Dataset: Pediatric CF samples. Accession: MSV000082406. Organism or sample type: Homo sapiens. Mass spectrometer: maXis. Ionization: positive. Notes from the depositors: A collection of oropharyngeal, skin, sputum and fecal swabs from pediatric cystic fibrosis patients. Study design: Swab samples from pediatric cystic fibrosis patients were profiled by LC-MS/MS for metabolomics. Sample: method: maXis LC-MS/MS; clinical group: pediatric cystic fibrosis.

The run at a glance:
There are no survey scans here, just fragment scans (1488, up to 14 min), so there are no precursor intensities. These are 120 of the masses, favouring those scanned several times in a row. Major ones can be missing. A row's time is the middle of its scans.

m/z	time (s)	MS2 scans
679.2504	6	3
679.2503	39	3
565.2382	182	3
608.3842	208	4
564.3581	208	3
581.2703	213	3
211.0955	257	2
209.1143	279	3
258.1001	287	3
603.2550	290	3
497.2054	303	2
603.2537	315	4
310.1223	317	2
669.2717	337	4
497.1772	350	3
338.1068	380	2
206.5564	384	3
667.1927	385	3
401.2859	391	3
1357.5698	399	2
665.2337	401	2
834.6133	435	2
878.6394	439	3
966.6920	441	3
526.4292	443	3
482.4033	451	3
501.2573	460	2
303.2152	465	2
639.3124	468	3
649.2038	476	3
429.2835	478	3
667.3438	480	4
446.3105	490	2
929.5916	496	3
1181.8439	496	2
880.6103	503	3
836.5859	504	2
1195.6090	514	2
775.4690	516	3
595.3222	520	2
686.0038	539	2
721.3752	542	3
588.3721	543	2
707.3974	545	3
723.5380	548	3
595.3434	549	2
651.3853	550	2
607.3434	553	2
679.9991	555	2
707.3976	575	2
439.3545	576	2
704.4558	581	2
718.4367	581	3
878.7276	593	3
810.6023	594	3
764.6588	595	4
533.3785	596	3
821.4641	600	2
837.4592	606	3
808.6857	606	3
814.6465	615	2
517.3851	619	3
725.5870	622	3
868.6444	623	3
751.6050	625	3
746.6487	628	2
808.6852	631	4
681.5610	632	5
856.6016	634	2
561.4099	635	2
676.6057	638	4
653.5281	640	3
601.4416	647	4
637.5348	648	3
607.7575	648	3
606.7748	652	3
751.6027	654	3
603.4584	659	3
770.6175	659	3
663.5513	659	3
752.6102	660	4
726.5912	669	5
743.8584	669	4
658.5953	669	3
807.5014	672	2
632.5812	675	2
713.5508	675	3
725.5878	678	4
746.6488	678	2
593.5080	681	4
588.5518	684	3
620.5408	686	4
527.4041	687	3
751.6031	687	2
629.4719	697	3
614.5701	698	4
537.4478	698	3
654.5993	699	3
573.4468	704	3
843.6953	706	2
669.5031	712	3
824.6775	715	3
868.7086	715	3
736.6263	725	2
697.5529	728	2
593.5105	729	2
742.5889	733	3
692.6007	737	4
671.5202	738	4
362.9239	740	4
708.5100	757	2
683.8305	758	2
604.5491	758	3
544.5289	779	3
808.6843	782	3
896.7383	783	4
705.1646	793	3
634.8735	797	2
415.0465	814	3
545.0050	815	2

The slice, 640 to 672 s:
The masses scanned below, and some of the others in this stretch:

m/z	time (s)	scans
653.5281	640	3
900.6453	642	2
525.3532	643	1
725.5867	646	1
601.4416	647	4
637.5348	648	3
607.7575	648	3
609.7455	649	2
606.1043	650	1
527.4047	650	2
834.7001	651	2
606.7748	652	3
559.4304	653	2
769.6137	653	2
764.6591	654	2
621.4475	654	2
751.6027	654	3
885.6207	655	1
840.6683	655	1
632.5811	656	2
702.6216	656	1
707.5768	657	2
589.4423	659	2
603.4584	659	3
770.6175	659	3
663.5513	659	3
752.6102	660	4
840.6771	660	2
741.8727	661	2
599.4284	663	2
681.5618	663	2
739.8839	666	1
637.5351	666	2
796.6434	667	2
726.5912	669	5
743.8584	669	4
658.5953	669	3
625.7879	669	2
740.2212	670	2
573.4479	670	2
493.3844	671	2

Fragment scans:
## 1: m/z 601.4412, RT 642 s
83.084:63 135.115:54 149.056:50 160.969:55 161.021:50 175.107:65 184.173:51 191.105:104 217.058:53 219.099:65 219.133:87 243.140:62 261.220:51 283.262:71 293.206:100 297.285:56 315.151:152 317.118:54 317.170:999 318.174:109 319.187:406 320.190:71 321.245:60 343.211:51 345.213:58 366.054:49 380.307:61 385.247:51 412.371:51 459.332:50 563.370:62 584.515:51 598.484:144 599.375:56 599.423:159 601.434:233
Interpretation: Ion formula probably C37H61O6+. A better scan would help confirm this. Much of the strong signal is not assigned to this ion.

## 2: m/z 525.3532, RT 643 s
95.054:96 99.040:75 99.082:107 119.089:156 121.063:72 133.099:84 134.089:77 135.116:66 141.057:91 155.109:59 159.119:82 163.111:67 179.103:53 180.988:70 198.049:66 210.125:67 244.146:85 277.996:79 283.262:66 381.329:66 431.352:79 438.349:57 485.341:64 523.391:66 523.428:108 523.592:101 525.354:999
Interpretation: Ion formula probably C31H50NaO5+.

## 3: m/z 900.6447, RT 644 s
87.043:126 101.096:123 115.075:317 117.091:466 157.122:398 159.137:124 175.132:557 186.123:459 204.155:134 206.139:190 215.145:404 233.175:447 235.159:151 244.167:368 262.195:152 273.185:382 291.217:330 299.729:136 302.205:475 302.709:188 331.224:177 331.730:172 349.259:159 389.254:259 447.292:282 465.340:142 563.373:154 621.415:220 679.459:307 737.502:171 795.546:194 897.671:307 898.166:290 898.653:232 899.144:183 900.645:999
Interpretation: Low-mass fragments fit 117.091 C6H13O2+, 87.043 C4H7O2+.

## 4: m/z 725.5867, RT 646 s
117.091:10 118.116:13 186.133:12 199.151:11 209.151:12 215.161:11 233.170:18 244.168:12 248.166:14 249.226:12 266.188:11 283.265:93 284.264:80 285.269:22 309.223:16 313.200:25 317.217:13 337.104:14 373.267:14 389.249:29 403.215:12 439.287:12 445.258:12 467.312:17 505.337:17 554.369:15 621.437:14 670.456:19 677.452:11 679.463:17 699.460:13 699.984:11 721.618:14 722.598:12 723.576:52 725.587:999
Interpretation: Ion formula probably C41H82NaO8+. Another ion of the same compound would help confirm this.

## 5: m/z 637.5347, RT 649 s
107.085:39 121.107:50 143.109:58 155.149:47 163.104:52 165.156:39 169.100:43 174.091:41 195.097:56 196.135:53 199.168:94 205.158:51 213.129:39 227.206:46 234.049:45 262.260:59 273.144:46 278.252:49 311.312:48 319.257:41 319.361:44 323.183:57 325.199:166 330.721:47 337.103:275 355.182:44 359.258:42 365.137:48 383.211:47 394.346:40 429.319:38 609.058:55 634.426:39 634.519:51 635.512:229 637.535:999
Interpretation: Ion formula probably C39H73O6+. A better scan would help confirm this.

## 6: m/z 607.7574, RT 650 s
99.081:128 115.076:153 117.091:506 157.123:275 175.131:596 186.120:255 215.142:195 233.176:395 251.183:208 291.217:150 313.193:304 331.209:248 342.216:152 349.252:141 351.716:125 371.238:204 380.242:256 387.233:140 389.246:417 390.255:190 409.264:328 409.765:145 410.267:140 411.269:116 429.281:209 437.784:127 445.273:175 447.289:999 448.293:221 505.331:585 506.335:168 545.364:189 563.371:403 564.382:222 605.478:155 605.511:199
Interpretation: Low-mass fragments fit 157.123 C9H17O2+, 117.091 C6H13O2+.

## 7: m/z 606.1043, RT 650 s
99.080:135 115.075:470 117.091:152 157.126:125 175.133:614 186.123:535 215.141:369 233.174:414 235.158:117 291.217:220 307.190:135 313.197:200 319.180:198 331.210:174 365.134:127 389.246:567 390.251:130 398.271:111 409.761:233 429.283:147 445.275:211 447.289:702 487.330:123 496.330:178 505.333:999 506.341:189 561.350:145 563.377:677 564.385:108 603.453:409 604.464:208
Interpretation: Low-mass fragments fit 117.091 C6H13O2+, 115.075 C6H11O2+.

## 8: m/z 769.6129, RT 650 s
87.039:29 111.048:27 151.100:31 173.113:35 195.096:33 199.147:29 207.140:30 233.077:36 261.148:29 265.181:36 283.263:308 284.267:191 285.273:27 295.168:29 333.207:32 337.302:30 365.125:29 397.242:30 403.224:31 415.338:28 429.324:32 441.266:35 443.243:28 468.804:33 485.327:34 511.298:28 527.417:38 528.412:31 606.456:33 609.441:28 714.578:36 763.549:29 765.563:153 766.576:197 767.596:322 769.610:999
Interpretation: Ion formula probably C43H86NaO9+. Another ion of the same compound would help confirm this.

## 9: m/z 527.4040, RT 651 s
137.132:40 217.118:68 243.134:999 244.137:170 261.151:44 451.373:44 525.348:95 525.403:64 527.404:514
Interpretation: Ion formula probably C32H56NaO4+. Confidence 0.54.
Peak assignments: 527.404 = precursor | 451.373 = C26H52NaO4+ loss of C6H4 | 243.134 = C14H20NaO2+ | 137.132 = C10H17+

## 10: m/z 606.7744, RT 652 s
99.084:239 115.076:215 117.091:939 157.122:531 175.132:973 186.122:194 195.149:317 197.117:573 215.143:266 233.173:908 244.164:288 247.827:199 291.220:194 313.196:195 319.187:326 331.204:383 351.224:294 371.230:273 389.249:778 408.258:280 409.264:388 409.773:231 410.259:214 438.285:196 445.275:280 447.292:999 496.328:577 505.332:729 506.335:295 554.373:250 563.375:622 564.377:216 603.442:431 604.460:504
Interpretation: Low-mass fragments fit 157.122 C9H17O2+, 117.091 C6H13O2+, 115.076 C6H11O2+.

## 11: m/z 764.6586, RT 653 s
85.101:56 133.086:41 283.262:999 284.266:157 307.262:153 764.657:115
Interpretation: Ion formula probably C43H90NO9+. Confidence 0.66.
Peak assignments: 764.657 = precursor | 307.262 = C20H35O2+ | 283.262 = C18H35O2+ | 85.101 = C6H13+
Chance of each structure for C43H86O9 [M+NH4]+: CCCCCCCCCCCCCCCC(=O)OCCOCCOCCOCCOCCOCCOCCOCCCCCCCCCCCCC (0.48) | not listed (0.52)

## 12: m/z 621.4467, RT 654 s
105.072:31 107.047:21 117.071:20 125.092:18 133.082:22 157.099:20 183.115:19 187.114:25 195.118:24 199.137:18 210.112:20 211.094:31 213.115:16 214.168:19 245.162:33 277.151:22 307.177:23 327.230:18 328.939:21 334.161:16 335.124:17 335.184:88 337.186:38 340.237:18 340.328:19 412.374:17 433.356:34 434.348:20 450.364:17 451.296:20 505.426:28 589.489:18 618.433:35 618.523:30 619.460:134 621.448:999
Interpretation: Ion formula probably C38H62NaO5+. Another ion of the same compound would help confirm this.

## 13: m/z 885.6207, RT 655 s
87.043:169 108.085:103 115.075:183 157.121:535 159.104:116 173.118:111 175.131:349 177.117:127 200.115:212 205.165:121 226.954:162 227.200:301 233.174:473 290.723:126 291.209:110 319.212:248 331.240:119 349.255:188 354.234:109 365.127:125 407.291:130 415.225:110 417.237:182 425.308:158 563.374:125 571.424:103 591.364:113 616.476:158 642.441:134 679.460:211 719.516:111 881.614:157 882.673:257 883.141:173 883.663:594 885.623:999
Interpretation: Low-mass fragments fit 87.043 C4H7O2+.

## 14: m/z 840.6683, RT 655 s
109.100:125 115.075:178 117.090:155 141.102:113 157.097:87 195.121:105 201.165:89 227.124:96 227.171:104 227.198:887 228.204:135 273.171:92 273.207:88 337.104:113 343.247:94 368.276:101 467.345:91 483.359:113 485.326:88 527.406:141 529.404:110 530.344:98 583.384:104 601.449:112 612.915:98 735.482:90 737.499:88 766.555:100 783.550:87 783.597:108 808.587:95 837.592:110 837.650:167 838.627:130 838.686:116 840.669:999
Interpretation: Low-mass fragments fit 157.097 C7H13N2O2+, 141.102 C7H13N2O+, 115.075 C6H11O2+.

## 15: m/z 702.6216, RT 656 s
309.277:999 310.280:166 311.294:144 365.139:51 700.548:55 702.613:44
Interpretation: Ion formula probably C41H84NO7+. Confidence 0.55.
Peak assignments: 311.294 = C20H39O2+ | 309.277 = C20H37O2+

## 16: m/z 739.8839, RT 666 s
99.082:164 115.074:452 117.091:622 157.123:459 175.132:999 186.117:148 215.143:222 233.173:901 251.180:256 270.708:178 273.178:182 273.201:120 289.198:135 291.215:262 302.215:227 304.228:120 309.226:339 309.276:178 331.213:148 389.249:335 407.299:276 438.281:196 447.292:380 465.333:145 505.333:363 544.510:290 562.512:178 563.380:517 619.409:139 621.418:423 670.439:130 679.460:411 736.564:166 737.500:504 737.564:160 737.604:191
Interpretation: Low-mass fragments fit 157.123 C9H17O2+, 117.091 C6H13O2+.

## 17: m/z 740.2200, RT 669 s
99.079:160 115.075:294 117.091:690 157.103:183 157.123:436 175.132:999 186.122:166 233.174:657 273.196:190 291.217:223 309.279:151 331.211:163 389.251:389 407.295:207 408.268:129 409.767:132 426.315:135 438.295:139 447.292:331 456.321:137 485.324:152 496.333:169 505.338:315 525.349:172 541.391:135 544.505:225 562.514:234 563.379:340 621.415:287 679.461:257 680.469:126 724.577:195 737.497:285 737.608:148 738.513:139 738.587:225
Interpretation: Low-mass fragments fit 157.123 C9H17O2+, 117.091 C6H13O2+.

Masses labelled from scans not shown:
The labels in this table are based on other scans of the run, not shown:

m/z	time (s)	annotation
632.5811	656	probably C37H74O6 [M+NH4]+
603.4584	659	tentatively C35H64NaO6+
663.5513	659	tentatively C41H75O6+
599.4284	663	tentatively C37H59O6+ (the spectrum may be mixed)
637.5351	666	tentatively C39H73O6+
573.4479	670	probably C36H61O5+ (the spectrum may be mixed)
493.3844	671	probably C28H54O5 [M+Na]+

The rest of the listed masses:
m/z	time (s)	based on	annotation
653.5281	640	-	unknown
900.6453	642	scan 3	unknown
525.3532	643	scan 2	tentatively C31H50NaO5+
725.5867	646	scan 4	tentatively C41H82NaO8+
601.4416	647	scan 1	tentatively C37H61O6+ (the spectrum may be mixed)
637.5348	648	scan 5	tentatively C39H73O6+
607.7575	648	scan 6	unknown
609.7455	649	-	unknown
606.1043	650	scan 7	unknown
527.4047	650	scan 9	tentatively C32H56NaO4+
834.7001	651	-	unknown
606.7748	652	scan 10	unknown
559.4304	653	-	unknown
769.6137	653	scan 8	tentatively C43H86NaO9+
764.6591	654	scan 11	tentatively C43H90NO9+
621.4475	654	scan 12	tentatively C38H62NaO5+
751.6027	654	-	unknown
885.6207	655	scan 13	unknown
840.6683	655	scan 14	unknown
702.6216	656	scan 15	tentatively C41H84NO7+
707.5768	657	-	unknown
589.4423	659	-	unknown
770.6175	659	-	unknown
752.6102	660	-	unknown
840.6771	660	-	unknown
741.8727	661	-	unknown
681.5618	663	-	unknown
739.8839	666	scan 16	unknown
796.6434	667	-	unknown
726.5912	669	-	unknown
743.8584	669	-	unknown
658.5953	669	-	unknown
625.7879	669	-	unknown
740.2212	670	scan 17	unknown